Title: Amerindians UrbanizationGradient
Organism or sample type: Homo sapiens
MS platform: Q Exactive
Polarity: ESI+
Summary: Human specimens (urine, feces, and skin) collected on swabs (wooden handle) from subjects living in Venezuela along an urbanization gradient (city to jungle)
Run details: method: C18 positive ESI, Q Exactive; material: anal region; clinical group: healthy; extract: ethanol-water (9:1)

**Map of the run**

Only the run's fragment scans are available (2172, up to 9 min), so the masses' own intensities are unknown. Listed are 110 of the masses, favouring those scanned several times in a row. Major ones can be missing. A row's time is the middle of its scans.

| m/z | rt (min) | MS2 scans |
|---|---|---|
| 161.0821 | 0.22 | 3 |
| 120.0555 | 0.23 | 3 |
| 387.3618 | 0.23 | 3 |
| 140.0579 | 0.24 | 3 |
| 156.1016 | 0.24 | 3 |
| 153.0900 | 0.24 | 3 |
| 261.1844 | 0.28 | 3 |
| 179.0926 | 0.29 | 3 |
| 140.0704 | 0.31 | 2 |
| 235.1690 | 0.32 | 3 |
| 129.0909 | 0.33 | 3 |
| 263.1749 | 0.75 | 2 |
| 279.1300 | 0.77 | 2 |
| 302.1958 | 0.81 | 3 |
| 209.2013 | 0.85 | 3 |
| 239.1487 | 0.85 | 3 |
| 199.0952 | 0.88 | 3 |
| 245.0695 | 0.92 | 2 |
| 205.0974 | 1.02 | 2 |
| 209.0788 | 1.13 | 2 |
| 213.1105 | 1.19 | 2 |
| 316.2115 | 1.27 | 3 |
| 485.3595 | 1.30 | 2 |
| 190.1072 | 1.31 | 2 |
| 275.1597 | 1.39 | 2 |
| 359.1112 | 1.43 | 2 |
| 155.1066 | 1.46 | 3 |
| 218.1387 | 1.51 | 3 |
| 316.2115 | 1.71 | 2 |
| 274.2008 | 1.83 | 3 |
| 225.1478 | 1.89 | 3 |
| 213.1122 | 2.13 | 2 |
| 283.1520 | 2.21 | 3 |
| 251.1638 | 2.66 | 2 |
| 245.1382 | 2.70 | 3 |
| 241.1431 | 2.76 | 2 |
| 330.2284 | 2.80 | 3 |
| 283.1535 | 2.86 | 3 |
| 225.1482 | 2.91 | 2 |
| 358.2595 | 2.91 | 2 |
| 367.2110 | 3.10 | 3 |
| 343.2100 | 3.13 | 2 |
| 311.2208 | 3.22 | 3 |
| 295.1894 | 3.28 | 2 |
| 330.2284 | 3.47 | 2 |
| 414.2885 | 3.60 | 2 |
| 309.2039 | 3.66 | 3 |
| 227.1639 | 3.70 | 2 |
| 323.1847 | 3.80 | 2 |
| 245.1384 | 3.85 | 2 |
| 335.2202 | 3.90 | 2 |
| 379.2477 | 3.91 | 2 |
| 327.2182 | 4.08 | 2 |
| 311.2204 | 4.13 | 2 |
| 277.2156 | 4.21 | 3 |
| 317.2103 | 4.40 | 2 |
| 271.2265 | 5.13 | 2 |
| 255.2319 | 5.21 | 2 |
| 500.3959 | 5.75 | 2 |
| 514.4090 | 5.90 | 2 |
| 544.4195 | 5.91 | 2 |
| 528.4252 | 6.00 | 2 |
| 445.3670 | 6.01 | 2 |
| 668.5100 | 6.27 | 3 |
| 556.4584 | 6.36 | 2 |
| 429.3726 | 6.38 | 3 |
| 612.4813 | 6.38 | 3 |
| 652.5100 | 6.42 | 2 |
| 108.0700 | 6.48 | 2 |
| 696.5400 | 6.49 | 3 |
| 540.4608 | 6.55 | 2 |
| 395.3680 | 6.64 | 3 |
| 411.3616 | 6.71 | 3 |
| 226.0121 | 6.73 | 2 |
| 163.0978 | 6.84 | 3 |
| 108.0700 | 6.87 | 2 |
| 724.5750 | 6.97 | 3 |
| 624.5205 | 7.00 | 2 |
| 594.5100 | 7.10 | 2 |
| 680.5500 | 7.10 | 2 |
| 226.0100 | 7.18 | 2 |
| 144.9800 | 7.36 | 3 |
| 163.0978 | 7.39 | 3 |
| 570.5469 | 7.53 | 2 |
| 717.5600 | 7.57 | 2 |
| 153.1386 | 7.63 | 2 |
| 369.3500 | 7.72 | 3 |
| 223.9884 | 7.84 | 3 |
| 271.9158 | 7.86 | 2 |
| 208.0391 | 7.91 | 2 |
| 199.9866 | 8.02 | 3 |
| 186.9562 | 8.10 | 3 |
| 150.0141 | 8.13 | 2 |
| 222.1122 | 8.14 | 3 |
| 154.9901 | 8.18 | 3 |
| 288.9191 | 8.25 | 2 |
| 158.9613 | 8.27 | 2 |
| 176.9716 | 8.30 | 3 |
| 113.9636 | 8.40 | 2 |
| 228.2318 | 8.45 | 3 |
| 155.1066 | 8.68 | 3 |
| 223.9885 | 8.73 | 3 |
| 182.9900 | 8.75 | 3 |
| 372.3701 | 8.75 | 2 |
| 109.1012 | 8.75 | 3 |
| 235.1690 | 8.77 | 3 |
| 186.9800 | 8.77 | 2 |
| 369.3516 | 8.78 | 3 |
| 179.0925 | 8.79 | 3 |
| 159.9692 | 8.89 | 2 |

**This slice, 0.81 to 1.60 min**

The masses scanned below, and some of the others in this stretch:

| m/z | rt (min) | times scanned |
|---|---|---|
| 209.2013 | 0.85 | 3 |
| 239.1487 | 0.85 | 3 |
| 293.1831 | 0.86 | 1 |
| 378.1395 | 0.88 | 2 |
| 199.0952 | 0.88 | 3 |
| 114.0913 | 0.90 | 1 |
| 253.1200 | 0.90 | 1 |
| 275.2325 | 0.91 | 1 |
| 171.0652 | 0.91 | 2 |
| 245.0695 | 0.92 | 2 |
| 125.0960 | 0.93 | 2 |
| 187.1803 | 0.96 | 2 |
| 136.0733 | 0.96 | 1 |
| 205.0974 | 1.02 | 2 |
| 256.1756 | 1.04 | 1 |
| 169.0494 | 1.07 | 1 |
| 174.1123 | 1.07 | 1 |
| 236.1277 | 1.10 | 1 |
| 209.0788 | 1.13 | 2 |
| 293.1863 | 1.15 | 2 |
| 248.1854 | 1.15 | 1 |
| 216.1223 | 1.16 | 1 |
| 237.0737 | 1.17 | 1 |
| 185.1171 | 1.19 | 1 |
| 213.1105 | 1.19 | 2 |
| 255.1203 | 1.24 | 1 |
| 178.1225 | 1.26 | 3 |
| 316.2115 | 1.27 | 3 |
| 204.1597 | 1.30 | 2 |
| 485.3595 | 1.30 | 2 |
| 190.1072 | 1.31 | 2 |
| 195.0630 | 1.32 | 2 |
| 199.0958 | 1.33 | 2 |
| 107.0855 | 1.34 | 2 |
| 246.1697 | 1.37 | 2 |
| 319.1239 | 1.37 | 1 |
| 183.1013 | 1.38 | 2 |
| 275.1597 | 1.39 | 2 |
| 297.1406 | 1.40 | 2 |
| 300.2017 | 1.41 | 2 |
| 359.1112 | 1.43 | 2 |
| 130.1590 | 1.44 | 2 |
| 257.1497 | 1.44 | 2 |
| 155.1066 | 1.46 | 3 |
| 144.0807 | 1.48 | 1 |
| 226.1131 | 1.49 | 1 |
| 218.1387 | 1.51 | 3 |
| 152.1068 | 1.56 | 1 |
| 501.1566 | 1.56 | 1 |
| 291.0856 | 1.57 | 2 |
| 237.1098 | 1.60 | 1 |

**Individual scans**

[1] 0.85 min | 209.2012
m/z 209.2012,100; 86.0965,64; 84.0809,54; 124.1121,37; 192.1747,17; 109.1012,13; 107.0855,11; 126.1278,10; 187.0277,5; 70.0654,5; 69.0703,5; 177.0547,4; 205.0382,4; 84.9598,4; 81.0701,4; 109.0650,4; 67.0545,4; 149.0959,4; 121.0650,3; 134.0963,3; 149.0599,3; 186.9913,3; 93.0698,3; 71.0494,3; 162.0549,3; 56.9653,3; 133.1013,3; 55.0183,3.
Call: Assigned product ions: 192.1747 C13H22N+, 124.1121 C8H14N+, 86.0965 C5H12N+, 84.0809 C5H10N+. The ion is C13H25N2+. Confidence 0.97.

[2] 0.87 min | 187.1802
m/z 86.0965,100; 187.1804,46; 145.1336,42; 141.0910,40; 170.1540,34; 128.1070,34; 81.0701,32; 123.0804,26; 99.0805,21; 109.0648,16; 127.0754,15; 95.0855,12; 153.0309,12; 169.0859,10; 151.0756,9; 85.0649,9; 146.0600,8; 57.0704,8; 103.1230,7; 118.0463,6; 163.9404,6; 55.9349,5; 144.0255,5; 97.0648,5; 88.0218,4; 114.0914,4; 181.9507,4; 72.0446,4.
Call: Fragment formulas: 170.1540 C10H20NO+, 145.1336 C7H17N2O+, 86.0965 C5H12N+. Ion C10H23N2O+, likely [M+H]+ of C10H22N2O; structure open. Confidence 0.97.

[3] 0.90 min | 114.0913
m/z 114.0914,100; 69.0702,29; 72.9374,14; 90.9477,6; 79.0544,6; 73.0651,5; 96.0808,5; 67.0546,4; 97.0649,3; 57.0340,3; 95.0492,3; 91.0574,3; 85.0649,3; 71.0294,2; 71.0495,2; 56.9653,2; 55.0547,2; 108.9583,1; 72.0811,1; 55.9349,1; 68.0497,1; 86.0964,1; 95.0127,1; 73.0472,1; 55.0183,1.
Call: Fragments: 96.0808 C6H10N+, 79.0544 C6H7+, 73.0651 C4H9O+, 69.0702 C5H9+. The ion is C6H12NO+. Confidence 1.00.

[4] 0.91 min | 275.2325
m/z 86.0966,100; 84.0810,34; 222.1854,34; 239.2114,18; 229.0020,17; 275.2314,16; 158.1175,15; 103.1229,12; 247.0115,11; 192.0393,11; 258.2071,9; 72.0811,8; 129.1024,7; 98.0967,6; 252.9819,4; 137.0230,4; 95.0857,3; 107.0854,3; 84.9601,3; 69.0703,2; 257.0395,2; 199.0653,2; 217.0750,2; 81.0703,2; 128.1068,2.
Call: Fragments: 239.2114 C14H27N2O+, 222.1854 C14H24NO+, 158.1175 C8H16NO2+, 103.1229 C5H15N2+, 86.0966 C5H12N+, 84.0810 C5H10N+. Ion C14H31N2O3+, likely [M+H]+ of C14H30N2O3; structure open. Confidence 0.75.

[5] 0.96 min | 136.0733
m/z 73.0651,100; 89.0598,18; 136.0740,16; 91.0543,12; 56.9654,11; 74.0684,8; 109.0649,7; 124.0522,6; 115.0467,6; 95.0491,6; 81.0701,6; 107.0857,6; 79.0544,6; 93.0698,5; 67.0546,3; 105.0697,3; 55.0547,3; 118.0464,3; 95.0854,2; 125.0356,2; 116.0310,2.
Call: The ion is C6H11NNaO+. Another ion of the same compound would help confirm this. Confidence 0.98.

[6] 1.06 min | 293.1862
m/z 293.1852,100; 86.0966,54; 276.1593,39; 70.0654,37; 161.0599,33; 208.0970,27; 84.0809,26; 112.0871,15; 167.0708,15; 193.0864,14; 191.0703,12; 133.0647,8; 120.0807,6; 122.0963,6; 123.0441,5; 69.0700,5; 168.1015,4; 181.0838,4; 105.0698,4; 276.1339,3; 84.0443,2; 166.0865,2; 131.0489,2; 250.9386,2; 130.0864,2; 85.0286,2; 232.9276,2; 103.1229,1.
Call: The ion is C16H25N2O3+. Confidence 0.93.

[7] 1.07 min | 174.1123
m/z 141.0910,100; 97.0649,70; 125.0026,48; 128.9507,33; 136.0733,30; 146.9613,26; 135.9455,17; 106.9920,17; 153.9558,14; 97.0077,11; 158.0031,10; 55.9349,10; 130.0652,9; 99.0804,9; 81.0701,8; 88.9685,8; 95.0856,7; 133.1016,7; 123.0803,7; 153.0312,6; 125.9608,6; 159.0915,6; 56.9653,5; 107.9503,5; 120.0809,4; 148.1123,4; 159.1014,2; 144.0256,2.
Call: The ion is C8H16NO3+. This scan alone may not settle the call. Some main peaks are unassigned, so the spectrum may be mixed.

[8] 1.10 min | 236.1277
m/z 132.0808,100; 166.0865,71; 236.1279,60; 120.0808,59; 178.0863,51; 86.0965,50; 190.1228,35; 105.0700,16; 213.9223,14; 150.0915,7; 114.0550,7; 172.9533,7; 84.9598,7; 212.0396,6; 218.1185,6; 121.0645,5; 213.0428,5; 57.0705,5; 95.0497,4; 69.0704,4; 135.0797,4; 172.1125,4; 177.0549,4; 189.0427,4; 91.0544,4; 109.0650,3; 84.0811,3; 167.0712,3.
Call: Mass differences fit CH2O2 to 190.1228. Tentatively 2-(3-oxobutylamino)-3-phenylpropanoic acid, CC(=O)CCNC(Cc1ccccc1)C(=O)O (C13H17NO3, [M+H]+). This scan alone may not settle the call. Confidence 0.68.
Possible structures for C13H17NO3 [M+H]+ (probability):
- 2-(3-oxobutylamino)-3-phenylpropanoic acid, CC(=O)CCNC(Cc1ccccc1)C(=O)O, p=0.68
- 2-amino-3-[4-(3-oxobutyl)phenyl]propanoic acid, CC(=O)CCc1ccc(CC(N)C(=O)O)cc1, p=0.03
- none of these, p=0.29

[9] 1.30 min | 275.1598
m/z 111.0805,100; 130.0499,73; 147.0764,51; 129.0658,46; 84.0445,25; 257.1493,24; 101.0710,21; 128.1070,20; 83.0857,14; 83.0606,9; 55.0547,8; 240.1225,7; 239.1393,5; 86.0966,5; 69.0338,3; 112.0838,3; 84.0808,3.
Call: Fragment formulas: 130.0499 C5H8NO3+, 111.0805 C7H11O+. Ion C12H23N2O5+, likely [M+H]+ of C12H22N2O5; structure open. Confidence 0.99. Class: Carboxylic acids and derivatives.

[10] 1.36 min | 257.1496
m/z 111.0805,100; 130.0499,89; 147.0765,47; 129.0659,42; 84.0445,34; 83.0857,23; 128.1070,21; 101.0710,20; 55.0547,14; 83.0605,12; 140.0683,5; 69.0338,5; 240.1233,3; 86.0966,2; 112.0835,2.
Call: Appears at about the same time as scan 9, and the two masses fit one molecule, C12H22N2O5, as [M+H]+ there and [M+H-H2O]+ here. So this ion is probably C12H21N2O4+.

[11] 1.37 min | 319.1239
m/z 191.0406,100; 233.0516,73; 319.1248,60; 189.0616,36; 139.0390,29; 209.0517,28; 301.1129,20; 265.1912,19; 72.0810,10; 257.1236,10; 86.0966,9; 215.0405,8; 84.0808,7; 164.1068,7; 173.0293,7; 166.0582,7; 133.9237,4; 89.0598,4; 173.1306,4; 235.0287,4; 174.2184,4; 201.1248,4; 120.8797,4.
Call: Comes out with scan 9, and the two masses fit one molecule, C12H22N2O5, as [M+H]+ there and [M+2Na-H]+ here. Going by this scan only: Mass differences fit H2O to 301.1129. By mass alone: 86.0966 C5H12N+, 84.0808 C5H10N+, 72.0810 C4H10N+. Formula: undetermined. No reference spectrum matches.

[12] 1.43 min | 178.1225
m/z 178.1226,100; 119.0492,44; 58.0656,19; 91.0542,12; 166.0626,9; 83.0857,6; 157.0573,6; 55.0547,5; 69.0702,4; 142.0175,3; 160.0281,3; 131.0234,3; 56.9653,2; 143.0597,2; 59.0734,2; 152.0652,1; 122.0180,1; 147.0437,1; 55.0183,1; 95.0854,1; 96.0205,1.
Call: Assigned product ions: 119.0492 C8H7O+, 91.0542 C7H7+, 83.0857 C6H11+, 58.0656 C3H8N+. The ion is C11H16NO+. Confidence 1.00.
Possible structures for C11H16NO [M]+ (probability):
- (3-formylphenyl)methyl-trimethylazanium, C[N+](C)(C)Cc1cccc(C=O)c1, p=0.29
- (2-formylphenyl)methyl-trimethylazanium, C[N+](C)(C)Cc1ccccc1C=O, p=0.27
- trimethyl(phenacyl)azanium, C[N+](C)(C)CC(=O)c1ccccc1, p=0.16
- (4-formylphenyl)methyl-trimethylazanium, C[N+](C)(C)Cc1ccc(C=O)cc1, p=0.04
- none of these, p=0.24

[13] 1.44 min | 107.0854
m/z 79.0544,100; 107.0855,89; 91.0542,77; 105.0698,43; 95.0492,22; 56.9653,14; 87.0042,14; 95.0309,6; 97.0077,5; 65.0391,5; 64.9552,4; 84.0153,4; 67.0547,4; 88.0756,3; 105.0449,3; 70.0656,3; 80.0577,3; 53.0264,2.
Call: Assigned ions: 91.0542 C7H7+, 79.0544 C6H7+. The ion is C8H11+. Possibly formed in the source. Confidence 1.00.

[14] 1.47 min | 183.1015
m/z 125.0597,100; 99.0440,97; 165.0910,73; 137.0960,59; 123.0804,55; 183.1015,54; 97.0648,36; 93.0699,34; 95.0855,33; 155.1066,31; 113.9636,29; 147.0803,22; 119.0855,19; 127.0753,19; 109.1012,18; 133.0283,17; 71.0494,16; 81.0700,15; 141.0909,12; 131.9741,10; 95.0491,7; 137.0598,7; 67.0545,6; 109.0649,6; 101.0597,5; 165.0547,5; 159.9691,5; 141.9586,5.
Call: The ion is C10H15O3+. Confidence 1.00.

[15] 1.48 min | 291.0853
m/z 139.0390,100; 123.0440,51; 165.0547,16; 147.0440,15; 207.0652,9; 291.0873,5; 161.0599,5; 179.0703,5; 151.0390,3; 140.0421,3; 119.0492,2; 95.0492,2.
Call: [M+H]+, C15H14O6, Oc1cc(O)c2c(c1)OC(c1ccc(O)c(O)c1)C(O)C2, epicatechin [level 2] Could also be 3`,4,4`,5,7-Pentahydroxyflavan (Oc1cc(O)c2c(c1)OC(c1ccc(O)c(O)c1)CC2O). (Flavonoids)

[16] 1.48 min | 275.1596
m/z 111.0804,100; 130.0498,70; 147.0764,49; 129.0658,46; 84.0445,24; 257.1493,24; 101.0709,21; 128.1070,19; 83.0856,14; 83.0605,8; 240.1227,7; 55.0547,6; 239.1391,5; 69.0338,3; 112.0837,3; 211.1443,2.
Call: Ion C12H23N2O5+, likely [M+H]+ of C12H22N2O5; structure open. Confidence 0.99. Class: Carboxylic acids and derivatives.

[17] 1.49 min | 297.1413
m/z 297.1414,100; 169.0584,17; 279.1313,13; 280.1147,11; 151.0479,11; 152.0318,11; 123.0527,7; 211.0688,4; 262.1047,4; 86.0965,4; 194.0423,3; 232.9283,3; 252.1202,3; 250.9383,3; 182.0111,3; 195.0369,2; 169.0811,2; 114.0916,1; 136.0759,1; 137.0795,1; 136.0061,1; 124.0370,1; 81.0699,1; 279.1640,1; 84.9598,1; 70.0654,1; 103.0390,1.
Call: Comes out with scan 9, and the two masses fit one molecule, C12H22N2O5, as [M+H]+ there and [M+Na]+ here. So this ion is probably C12H22N2NaO5+.

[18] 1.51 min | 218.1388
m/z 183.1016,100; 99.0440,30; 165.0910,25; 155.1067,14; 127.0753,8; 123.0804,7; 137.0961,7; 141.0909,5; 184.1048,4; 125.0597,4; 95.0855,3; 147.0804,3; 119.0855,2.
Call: Peaks explained: 183.1016 C10H15O3+, 99.0440 C5H7O2+. Ion C10H20NO4+, likely [M+NH4]+ of C10H16O4; structure open. Confidence 0.99.
Possible structures for C10H16O4 [M+NH4]+ (probability):
- 6,9-dioxo-decanoic acid, CC(=O)CCC(=O)CCCCC(=O)O, p=0.18
- none of these, p=0.82

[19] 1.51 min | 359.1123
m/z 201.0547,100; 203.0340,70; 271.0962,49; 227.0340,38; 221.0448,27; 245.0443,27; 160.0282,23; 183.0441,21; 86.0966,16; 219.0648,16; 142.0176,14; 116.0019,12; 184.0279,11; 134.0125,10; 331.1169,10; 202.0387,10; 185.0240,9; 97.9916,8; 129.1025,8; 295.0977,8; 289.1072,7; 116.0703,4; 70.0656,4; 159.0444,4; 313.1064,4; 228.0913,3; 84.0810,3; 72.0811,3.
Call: By mass alone: 129.1025 C6H13N2O+, 86.0966 C5H12N+. Formula: undetermined. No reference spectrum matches.

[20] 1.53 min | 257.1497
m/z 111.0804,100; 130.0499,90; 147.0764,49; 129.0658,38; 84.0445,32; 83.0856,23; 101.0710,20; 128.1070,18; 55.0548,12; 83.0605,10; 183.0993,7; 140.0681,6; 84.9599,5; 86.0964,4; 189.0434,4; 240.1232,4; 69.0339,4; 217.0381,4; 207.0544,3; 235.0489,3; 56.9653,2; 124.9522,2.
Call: This mass peaks at the same time as that of scan 9, and together they fit one molecule, C12H22N2O5, as [M+H]+ there and [M+H-H2O]+ here. That would make the ion C12H21N2O4+.

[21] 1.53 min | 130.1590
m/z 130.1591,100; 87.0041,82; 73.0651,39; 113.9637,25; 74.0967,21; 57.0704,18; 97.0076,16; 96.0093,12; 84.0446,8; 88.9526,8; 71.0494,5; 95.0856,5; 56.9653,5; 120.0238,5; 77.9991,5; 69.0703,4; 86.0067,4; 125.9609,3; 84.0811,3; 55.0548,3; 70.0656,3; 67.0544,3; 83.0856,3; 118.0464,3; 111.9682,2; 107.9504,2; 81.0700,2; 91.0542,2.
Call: Mass differences fit C4H8 to 74.0967. Fragments: 74.0967 C4H12N+, 57.0704 C4H9+. Best ion formula, uncertain: C8H20N+. Some main peaks are unassigned, so the spectrum may be mixed.

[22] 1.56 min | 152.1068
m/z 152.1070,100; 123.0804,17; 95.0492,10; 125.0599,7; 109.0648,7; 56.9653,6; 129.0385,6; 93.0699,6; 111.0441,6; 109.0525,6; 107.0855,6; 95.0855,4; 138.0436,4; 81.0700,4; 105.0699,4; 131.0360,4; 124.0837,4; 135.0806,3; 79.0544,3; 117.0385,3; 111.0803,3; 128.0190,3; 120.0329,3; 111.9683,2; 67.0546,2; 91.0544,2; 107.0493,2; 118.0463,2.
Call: Peaks explained: 123.0804 C8H11O+, 95.0492 C6H7O+. Ion C9H14NO+, likely [M+H]+ of C9H13NO; structure open. Confidence 0.94.

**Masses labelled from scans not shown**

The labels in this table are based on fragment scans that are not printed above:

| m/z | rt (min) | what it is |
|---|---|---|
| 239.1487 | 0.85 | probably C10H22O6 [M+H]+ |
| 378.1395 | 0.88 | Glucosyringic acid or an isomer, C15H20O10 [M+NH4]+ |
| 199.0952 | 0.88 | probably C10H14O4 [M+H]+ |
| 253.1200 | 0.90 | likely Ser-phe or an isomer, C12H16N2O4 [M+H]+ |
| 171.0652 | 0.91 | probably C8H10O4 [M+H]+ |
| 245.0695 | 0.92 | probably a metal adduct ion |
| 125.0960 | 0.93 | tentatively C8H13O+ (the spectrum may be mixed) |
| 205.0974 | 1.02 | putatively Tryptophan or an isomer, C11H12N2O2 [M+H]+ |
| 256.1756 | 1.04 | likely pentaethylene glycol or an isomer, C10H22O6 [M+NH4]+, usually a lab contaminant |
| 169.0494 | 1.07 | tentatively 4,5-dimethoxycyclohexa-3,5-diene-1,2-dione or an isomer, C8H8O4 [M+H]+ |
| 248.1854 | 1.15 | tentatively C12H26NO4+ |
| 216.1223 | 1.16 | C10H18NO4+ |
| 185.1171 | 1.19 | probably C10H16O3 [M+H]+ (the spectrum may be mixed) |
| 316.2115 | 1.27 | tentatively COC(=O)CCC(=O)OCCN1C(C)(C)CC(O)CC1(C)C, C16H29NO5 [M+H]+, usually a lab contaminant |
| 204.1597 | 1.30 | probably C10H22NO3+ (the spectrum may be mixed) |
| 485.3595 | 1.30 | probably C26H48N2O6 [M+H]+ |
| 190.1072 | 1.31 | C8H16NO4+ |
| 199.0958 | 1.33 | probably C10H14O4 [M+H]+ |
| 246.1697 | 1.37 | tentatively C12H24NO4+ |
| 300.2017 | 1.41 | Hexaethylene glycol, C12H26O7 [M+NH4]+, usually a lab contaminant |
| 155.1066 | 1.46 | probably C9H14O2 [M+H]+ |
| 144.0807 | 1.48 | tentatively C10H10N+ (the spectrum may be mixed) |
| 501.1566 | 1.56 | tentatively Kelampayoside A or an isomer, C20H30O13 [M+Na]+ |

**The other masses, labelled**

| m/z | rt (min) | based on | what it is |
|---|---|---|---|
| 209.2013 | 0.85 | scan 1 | C13H25N2+ |
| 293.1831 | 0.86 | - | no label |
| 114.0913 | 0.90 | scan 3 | C6H12NO+ |
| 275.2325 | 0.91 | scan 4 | probably C14H30N2O3 [M+H]+ |
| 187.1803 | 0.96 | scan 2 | probably C10H22N2O [M+H]+ |
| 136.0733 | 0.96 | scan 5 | probably C6H11NNaO+ |
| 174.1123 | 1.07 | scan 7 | probably C8H16NO3+ (the spectrum may be mixed) |
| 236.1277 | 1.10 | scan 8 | tentatively 2-(3-oxobutylamino)-3-phenylpropanoic acid, C13H17NO3 [M+H]+ |
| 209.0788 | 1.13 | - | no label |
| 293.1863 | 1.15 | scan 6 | C16H25N2O3+ |
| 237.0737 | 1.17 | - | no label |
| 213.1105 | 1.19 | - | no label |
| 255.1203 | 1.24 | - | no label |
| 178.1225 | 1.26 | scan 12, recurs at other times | C11H16NO+ (perhaps background, or a peak's tail) |
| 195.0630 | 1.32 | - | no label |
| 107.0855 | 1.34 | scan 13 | C8H11+ |
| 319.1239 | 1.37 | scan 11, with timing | probably [M+2Na-H]+ of the molecule that gives 275.1597 (C12H22N2O5) |
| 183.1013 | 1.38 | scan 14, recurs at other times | C10H15O3+ (perhaps background, or a peak's tail) |
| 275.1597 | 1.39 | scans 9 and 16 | probably C12H22N2O5 [M+H]+ |
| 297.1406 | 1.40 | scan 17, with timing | probably [M+Na]+ of the molecule that gives 275.1597 (C12H22N2O5) |
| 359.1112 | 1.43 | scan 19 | no label |
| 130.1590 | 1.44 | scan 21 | tentatively C8H20N+ (the spectrum may be mixed) |
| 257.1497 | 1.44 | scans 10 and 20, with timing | probably [M+H-H2O]+ of the molecule that gives 275.1597 (C12H22N2O5) |
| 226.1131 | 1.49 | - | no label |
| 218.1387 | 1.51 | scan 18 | probably C10H16O4 [M+NH4]+ |
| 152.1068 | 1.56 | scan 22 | probably C9H13NO [M+H]+ |
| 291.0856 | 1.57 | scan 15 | putatively epicatechin or an isomer, C15H14O6 [M+H]+ |
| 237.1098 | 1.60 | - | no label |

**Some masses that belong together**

- At 1.39 min, 4 masses probably come from one molecule, C12H22N2O5: 275.1597 [M+H]+, 297.1406 [M+Na]+, 257.1497 [M+H-H2O]+ and 319.1239 [M+2Na-H]+.